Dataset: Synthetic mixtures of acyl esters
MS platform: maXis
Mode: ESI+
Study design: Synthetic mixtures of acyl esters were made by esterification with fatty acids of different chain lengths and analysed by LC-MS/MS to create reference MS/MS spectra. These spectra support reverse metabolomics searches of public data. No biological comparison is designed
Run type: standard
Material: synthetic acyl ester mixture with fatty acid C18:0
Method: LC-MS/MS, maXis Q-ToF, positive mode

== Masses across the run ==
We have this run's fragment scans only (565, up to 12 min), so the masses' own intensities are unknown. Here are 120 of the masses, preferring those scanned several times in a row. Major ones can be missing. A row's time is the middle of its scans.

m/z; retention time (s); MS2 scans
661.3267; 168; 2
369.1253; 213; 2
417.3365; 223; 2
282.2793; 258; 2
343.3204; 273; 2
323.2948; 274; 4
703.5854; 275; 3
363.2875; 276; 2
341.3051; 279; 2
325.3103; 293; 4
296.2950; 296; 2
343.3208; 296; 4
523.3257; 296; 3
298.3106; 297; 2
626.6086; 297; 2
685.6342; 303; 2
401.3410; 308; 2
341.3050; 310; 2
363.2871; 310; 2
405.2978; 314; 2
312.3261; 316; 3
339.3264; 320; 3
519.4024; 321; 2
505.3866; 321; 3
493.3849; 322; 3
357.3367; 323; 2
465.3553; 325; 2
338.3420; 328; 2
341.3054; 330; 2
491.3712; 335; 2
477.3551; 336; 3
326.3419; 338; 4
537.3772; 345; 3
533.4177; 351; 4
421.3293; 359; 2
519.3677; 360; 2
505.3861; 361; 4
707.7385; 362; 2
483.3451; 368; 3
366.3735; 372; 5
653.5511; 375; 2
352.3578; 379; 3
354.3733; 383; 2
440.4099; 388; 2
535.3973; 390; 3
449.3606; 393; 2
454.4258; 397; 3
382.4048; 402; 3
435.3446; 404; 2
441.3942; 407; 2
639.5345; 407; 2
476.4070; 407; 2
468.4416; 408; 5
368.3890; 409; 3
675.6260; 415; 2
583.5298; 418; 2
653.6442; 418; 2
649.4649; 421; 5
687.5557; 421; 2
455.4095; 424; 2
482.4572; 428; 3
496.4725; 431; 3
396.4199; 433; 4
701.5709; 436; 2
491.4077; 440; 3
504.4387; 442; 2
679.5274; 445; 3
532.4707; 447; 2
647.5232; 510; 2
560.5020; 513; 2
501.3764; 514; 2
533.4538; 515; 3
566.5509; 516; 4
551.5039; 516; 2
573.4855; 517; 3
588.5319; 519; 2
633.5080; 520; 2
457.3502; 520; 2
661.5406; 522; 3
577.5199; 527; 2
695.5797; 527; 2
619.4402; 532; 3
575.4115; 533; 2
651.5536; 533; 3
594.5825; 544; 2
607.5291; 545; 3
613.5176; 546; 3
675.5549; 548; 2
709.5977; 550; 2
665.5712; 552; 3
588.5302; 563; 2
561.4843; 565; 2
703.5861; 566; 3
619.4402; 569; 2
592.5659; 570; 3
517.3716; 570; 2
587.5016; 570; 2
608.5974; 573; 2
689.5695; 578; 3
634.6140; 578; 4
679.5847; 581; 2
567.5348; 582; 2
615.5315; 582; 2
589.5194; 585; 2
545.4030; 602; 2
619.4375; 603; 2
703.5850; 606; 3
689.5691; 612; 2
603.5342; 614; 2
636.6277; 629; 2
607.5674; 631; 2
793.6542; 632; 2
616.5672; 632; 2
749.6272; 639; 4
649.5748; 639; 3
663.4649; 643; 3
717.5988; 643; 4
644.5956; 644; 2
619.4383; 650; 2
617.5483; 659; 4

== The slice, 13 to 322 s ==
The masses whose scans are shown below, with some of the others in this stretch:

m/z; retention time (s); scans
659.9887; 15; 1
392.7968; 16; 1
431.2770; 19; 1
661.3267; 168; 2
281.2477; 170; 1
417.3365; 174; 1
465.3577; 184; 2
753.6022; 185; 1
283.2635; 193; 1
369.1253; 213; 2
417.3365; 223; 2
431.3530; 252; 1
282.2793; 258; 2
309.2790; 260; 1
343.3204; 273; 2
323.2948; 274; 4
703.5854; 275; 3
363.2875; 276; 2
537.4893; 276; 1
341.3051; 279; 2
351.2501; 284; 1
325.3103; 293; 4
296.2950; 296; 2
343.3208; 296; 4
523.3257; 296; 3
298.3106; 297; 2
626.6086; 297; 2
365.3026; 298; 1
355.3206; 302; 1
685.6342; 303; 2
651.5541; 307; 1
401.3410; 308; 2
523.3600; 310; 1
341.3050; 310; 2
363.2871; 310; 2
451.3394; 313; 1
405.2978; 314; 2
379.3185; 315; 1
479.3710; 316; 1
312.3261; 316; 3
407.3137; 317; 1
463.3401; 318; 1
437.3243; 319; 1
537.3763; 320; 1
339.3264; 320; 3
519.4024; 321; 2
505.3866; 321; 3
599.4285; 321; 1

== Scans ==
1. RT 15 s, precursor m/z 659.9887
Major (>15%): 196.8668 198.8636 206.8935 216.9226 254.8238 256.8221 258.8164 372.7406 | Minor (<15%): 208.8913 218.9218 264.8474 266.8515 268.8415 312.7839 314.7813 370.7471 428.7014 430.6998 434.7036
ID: Reads as inorganic or metal-containing ion. Confidence 0.65.

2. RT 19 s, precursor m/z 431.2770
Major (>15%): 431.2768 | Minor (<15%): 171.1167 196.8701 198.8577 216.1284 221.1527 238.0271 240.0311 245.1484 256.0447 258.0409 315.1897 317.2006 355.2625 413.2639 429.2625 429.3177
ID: Best ion formula, uncertain: C24H40NaO5+. Another ion of the same compound would help confirm this.

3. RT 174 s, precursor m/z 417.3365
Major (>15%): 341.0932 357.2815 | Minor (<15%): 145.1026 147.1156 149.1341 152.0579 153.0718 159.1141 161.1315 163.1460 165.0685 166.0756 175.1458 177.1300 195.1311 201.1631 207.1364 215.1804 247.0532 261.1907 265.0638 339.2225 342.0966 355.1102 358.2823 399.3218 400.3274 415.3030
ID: Ion C27H45O3+, likely [M+H]+ of C27H44O3; structure open. Some main peaks are unassigned, so the spectrum may be mixed.

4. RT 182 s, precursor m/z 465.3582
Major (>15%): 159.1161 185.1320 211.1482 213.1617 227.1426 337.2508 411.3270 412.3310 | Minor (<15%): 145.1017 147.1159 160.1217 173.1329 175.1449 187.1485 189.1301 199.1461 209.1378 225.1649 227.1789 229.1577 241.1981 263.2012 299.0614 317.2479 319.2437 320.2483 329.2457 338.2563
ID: Ion C28H49O5+, likely [M+H]+ of C28H48O5; structure open. Confidence 0.85.
Peaks: 411.3270 = C28H43O2+ (3 H2O lost); 317.2479 = C21H33O2+ (C7H16O3 lost); 263.2012 = C17H27O2+; 229.1577 = C16H21O+; 227.1789 = C17H23+; 227.1426 = C16H19O+; 211.1482 = C16H19+; 209.1378 = C9H21O5+; 187.1485 = C14H19+; 185.1320 = C14H17+; 173.1329 = C13H17+; 159.1161 = C12H15+; 147.1159 = C11H15+; 145.1017 = C11H13+
Candidates for C28H48O5 [M+H]+, with the chance of each: 19% CCCCOC(=O)CCC(C)C1CCC2C3C(O)CC4CC(O)CCC4(C)C3CC(O)C12C; 15% CC(C)COC(=O)CCC(C)C1CCC2C3C(O)CC4CC(O)CCC4(C)C3CC(O)C12C; 6% CC(CCC(=O)OC(C)(C)C)C1CCC2C3C(O)CC4CC(O)CCC4(C)C3CC(O)C12C; 60% something else

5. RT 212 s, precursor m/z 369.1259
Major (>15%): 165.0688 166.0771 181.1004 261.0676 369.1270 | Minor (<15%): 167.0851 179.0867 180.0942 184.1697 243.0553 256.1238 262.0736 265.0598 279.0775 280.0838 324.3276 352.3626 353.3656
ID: Ion C21H22O4P+, likely [M+H]+ of C21H21O4P; structure open. This scan alone may not settle the call. Confidence 0.83.
Peaks: 369.1270 = C21H22O4P+ (precursor); 279.0775 = C14H16O4P+ (C7H6 lost); 261.0676 = C14H14O3P+ (C7H8O lost); 256.1238 = C20H16+•; 181.1004 = C14H13+ (C7H9O4P lost); 180.0942 = C14H12+•; 167.0851 = C13H11+; 166.0771 = C13H10+•; 165.0688 = C13H9+
Candidates for C21H21O4P [M+H]+, with the chance of each: 27% Tri-o-tolyl phosphate, Cc1ccccc1OP(=O)(Oc1ccccc1C)Oc1ccccc1C; 18% Tris(4-methylphenyl) phosphate, Cc1ccc(OP(=O)(Oc2ccc(C)cc2)Oc2ccc(C)cc2)cc1; 17% Tri-m-Tolyl Phosphate, Cc1cccc(OP(=O)(Oc2cccc(C)c2)Oc2cccc(C)c2)c1; 38% something else

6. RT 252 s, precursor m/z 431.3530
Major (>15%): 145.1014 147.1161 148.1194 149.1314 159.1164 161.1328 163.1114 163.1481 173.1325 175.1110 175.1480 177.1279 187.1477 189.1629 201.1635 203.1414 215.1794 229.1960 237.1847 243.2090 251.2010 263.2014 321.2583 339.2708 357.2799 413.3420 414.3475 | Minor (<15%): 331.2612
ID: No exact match. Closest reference: Hyodeoxycholic acid, CC(CCC(=O)O)C1CCC2C3CC(O)C4CC(O)CCC4(C)C3CCC12C ([M+H-H2O]+ 375.2894), shifted by +56.0626 (+C4H8). Ion formula C28H47O3+. The link is tentative.
Peaks: 413.3420 = C28H45O2+ (H2O lost); 357.2799 = C24H37O2+ (C4H10O lost); 263.2014 = C17H27O2+ (C11H20O lost); 251.2010 = C16H27O2+ (C12H20O lost); 237.1847 = C15H25O2+ (C13H22O lost); 229.1960 = C17H25+; 215.1794 = C16H23+; 201.1635 = C15H21+; 189.1629 = C14H21+; 187.1477 = C14H19+; 177.1279 = C12H17O+; 175.1480 = C13H19+; 173.1325 = C13H17+; 163.1481 = C12H19+; 163.1114 = C11H15O+; 161.1328 = C12H17+; 159.1164 = C12H15+; 149.1314 = C11H17+; 147.1161 = C11H15+; 145.1014 = C11H13+

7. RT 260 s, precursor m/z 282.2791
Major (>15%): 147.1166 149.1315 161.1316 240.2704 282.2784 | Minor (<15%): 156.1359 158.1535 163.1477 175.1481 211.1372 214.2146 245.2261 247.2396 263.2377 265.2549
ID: Best ion formula, uncertain: C18H36NO+. This spectrum alone may not be enough to confirm it.

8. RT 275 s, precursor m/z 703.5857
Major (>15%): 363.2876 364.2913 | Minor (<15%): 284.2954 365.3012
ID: Ion C42H80NaO6+, likely [2M+Na]+ of C21H40O3; structure open. Another ion of the same compound would help confirm this. Confidence 0.91.
Peaks: 365.3012 = C21H42NaO3+

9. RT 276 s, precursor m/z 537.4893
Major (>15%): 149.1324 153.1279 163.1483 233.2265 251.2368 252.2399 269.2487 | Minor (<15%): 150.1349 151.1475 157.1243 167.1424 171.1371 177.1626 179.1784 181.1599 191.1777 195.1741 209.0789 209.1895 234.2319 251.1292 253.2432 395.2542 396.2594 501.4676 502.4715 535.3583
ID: The ion is C34H65O4+. Confidence 1.00. Class: Fatty Acyls.
Peaks: 501.4676 = C34H61O2+ (2 H2O lost); 251.2368 = C17H31O+; 233.2265 = C17H29+; 195.1741 = C13H23O+; 167.1424 = C11H19O+; 163.1483 = C12H19+; 153.1279 = C10H17O+; 151.1475 = C11H19+; 149.1324 = C11H17+

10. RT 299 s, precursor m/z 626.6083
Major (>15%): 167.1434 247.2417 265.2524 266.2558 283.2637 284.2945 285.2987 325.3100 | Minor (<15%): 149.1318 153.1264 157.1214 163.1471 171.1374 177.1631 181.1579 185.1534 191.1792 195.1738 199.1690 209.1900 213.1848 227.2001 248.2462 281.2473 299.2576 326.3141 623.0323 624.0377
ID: The ion is C39H80NO4+. Confidence 0.98.
Peaks: 325.3100 = C21H41O2+; 299.2576 = C18H35O3+; 284.2945 = C18H38NO+; 283.2637 = C18H35O2+; 281.2473 = C18H33O2+; 265.2524 = C18H33O+; 247.2417 = C18H31+; 227.2001 = C14H27O2+; 213.1848 = C13H25O2+; 209.1900 = C14H25O+; 199.1690 = C12H23O2+; 195.1738 = C13H23O+; 191.1792 = C14H23+; 185.1534 = C11H21O2+; 181.1579 = C12H21O+; 177.1631 = C13H21+; 171.1374 = C10H19O2+; 167.1434 = C11H19O+; 163.1471 = C12H19+; 157.1214 = C9H17O2+; 153.1264 = C10H17O+; 149.1318 = C11H17+

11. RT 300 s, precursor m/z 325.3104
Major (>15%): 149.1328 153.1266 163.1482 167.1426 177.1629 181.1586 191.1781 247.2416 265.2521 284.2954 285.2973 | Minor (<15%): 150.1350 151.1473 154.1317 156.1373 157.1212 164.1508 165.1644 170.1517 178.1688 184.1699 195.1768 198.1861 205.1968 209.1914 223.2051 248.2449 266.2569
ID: Ion C21H41O2+, likely [M+H]+ of C21H40O2; structure open. Confidence 0.90. Class: Fatty Acyls.
Peaks: 265.2521 = C18H33O+ (C3H8O lost); 247.2416 = C18H31+; 223.2051 = C15H27O+ (C6H14O lost); 181.1586 = C12H21O+ (C9H20O lost); 177.1629 = C13H21+; 167.1426 = C11H19O+ (C10H22O lost); 165.1644 = C12H21+ (C9H20O2 lost); 163.1482 = C12H19+; 157.1212 = C9H17O2+ (C12H24 lost); 153.1266 = C10H17O+ (C11H24O lost); 151.1473 = C11H19+ (C10H22O2 lost); 149.1328 = C11H17+

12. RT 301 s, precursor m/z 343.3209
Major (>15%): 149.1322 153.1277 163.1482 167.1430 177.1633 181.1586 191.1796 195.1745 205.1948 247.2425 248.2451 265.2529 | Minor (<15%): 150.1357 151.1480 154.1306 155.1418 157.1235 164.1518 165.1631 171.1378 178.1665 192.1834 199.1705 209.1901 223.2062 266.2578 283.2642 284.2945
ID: Ion C21H43O3+, likely [M+H]+ of C21H42O3; structure open. Confidence 0.99.
Peaks: 283.2642 = C18H35O2+ (C3H8O lost); 265.2529 = C18H33O+; 247.2425 = C18H31+; 181.1586 = C12H21O+; 177.1633 = C13H21+; 171.1378 = C10H19O2+ (C11H24O lost); 167.1430 = C11H19O+; 165.1631 = C12H21+; 163.1482 = C12H19+; 153.1277 = C10H17O+; 151.1480 = C11H19+; 149.1322 = C11H17+

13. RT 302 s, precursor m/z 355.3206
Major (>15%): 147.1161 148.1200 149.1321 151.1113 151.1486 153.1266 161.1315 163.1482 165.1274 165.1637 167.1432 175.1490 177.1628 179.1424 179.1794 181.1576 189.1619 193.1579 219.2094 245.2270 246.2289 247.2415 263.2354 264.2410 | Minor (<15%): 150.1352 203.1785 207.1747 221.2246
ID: Ion C22H43O3+, likely [M+H]+ of C22H42O3; structure open. Confidence 0.98. Class: Fatty Acyls.
Peaks: 193.1579 = C13H21O+; 179.1794 = C13H23+ (C9H20O3 lost); 179.1424 = C12H19O+; 177.1628 = C13H21+; 175.1490 = C13H19+; 167.1432 = C11H19O+ (C11H24O2 lost); 165.1637 = C12H21+ (C10H22O3 lost); 165.1274 = C11H17O+; 163.1482 = C12H19+; 161.1315 = C12H17+; 153.1266 = C10H17O+; 151.1486 = C11H19+; 151.1113 = C10H15O+; 149.1321 = C11H17+; 147.1161 = C11H15+

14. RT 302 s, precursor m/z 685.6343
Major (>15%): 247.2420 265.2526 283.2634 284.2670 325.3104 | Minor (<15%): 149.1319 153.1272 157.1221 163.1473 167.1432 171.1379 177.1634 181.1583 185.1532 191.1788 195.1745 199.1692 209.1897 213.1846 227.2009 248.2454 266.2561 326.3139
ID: The ion is C42H85O6+. Confidence 0.91. Class: Fatty Acyls.
Peaks: 325.3104 = C21H41O2+; 283.2634 = C18H35O2+; 265.2526 = C18H33O+; 247.2420 = C18H31+; 227.2009 = C14H27O2+; 213.1846 = C13H25O2+; 209.1897 = C14H25O+; 199.1692 = C12H23O2+; 195.1745 = C13H23O+; 185.1532 = C11H21O2+; 181.1583 = C12H21O+; 177.1634 = C13H21+; 171.1379 = C10H19O2+; 167.1432 = C11H19O+; 163.1473 = C12H19+; 157.1221 = C9H17O2+; 153.1272 = C10H17O+; 149.1319 = C11H17+

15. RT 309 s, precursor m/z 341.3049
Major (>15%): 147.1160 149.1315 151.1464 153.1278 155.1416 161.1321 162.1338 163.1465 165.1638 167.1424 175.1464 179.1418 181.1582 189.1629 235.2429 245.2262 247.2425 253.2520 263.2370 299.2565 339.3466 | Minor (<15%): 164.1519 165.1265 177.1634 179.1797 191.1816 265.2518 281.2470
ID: Ion C21H41O3+, likely [M+H]+ of C21H40O3; structure open. Confidence 0.96.
Peaks: 299.2565 = C18H35O3+ (C3H6 lost); 281.2470 = C18H33O2+ (C3H8O lost); 265.2518 = C18H33O+ (C3H8O2 lost); 263.2370 = C18H31O+; 253.2520 = C17H33O+ (C4H8O2 lost); 247.2425 = C18H31+; 245.2262 = C18H29+; 235.2429 = C17H31+ (C4H10O3 lost); 181.1582 = C12H21O+ (C9H20O2 lost); 179.1797 = C13H23+ (C8H18O3 lost); 177.1634 = C13H21+; 167.1424 = C11H19O+ (C10H22O2 lost); 165.1638 = C12H21+ (C9H20O3 lost); 165.1265 = C11H17O+; 161.1321 = C12H17+; 153.1278 = C10H17O+ (C11H24O2 lost); 149.1315 = C11H17+; 147.1160 = C11H15+

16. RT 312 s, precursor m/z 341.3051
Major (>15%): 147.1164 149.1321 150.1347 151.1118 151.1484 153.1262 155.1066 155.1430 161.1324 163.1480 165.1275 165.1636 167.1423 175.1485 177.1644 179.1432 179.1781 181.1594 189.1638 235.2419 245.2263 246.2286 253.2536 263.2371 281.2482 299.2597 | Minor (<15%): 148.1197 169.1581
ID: Ion C21H41O3+, likely [M+H]+ of C21H40O3; structure open. Confidence 0.97.
Peaks: 281.2482 = C18H33O2+ (C3H8O lost); 263.2371 = C18H31O+; 245.2263 = C18H29+; 235.2419 = C17H31+ (C4H10O3 lost); 181.1594 = C12H21O+ (C9H20O2 lost); 179.1432 = C12H19O+; 177.1644 = C13H21+; 175.1485 = C13H19+; 169.1581 = C11H21O+ (C10H20O2 lost); 167.1423 = C11H19O+ (C10H22O2 lost); 165.1636 = C12H21+ (C9H20O3 lost); 165.1275 = C11H17O+; 163.1480 = C12H19+; 161.1324 = C12H17+; 155.1430 = C10H19O+ (C11H22O2 lost); 155.1066 = C9H15O2+ (C12H26O lost); 151.1484 = C11H19+ (C10H22O3 lost); 151.1118 = C10H15O+; 149.1321 = C11H17+; 147.1164 = C11H15+

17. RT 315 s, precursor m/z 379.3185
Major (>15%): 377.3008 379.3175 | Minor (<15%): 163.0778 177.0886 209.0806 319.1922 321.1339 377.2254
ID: The ion is C22H44NaO3+. Another ion of the same compound would help confirm this.

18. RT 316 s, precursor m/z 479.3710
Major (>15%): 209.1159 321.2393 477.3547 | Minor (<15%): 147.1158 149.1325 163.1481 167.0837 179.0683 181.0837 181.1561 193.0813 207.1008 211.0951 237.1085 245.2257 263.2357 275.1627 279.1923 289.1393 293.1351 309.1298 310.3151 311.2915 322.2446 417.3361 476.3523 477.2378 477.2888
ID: Fragments with one fitting formula: 163.1481 C12H19+, 149.1325 C11H17+. No confident formula. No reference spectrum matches.

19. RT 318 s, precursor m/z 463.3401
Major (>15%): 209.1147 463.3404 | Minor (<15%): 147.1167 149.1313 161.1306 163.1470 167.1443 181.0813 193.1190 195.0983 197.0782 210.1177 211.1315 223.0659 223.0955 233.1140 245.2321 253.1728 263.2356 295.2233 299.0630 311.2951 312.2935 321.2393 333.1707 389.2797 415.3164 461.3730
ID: Best ion formula, uncertain: C26H48NaO5+. Confidence 0.51.
Peaks: 463.3404 = C26H48NaO5+ (precursor); 415.3164 = C25H44NaO3+ (CH4O2 lost); 321.2393 = C18H34NaO3+ (C8H14O2 lost); 311.2951 = C20H39O2+ (C6H9NaO3 lost); 295.2233 = C16H32NaO3+ (C10H16O2 lost); 233.1140 = C12H18NaO3+; 209.1147 = C10H18NaO3+; 197.0782 = C8H14NaO4+; 195.0983 = C9H16NaO3+; 193.1190 = C10H18NaO2+; 147.1167 = C11H15+

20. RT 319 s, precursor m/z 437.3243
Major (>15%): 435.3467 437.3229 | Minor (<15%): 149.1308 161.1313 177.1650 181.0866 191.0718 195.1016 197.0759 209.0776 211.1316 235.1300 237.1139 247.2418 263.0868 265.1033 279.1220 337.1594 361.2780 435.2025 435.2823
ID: Best ion formula, uncertain: C24H46NaO5+. Another ion of the same compound would help confirm this.

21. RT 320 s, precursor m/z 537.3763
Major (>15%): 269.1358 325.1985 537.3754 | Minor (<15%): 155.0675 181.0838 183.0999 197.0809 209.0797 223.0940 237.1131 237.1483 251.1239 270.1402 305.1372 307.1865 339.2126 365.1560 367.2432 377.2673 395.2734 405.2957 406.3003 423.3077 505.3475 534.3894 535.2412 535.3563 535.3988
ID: Best ion formula, uncertain: C29H54NaO7+. Confidence 0.83.
Peaks: 537.3754 = C29H54NaO7+ (precursor); 505.3475 = C28H50NaO6+ (CH4O lost); 423.3077 = C23H44NaO5+ (C6H10O2 lost); 405.2957 = C23H42NaO4+ (C6H12O3 lost); 377.2673 = C21H38NaO4+ (C8H16O3 lost); 339.2126 = C17H32NaO5+ (C12H22O2 lost); 325.1985 = C16H30NaO5+; 307.1865 = C16H28NaO4+; 269.1358 = C12H22NaO5+; 237.1483 = C14H21O3+; 223.0940 = C10H16NaO4+; 209.0797 = C11H13O4+; 197.0809 = C10H13O4+; 183.0999 = C8H16NaO3+; 181.0838 = C8H14NaO3+; 155.0675 = C6H12NaO3+

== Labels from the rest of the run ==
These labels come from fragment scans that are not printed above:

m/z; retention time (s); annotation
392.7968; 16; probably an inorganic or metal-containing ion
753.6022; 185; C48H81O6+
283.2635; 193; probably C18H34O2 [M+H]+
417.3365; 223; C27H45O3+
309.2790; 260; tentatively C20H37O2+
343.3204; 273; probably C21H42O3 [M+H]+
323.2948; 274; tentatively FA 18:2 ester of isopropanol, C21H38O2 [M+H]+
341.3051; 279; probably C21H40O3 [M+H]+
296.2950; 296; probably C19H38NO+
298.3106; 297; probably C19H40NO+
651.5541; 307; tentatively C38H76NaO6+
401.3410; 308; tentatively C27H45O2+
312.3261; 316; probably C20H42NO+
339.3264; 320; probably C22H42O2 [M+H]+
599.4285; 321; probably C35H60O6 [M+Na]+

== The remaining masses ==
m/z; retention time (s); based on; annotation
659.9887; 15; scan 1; probably an inorganic or metal-containing ion
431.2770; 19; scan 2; tentatively C24H40NaO5+
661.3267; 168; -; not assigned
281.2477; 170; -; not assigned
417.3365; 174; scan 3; probably C27H44O3 [M+H]+ (the spectrum may be mixed)
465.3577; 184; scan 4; probably C28H48O5 [M+H]+
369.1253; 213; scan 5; probably C21H21O4P [M+H]+
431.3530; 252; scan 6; C28H47O3+
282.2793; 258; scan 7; tentatively C18H36NO+
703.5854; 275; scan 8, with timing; probably [2M+Na]+ of the molecule that gives 341.3051 (C21H40O3)
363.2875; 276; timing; probably [M+Na]+ of the molecule that gives 341.3051 (C21H40O3)
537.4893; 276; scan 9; C34H65O4+
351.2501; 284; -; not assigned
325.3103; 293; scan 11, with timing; probably [M+H-H2O]+ of the molecule that gives 343.3208 (C21H42O3)
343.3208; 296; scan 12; probably C21H42O3 [M+H]+
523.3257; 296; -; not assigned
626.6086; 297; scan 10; C39H80NO4+
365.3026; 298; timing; probably [M+Na]+ of the molecule that gives 343.3208 (C21H42O3)
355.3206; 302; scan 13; probably C22H42O3 [M+H]+
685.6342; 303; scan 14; C42H85O6+
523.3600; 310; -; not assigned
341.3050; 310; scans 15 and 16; probably C21H40O3 [M+H]+
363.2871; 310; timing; probably [M+Na]+ of the molecule that gives 341.3050 (C21H40O3)
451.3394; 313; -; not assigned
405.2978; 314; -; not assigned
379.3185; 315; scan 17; probably C22H44NaO3+
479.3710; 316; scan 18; not assigned
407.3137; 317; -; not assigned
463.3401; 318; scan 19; tentatively C26H48NaO5+
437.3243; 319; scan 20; tentatively C24H46NaO5+
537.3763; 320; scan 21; tentatively C29H54NaO7+
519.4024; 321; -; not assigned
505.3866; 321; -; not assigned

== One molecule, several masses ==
- At 279 s, 3 masses probably come from one molecule, C21H40O3: 341.3051 [M+H]+, 363.2875 [M+Na]+ and 703.5854 [2M+Na]+.
- At 296 s, 3 masses probably come from one molecule, C21H42O3: 343.3208 [M+H]+, 365.3026 [M+Na]+ and 325.3103 [M+H-H2O]+.
- At 310 s, 2 masses probably come from one molecule, C21H40O3: 341.3050 [M+H]+ and 363.2871 [M+Na]+.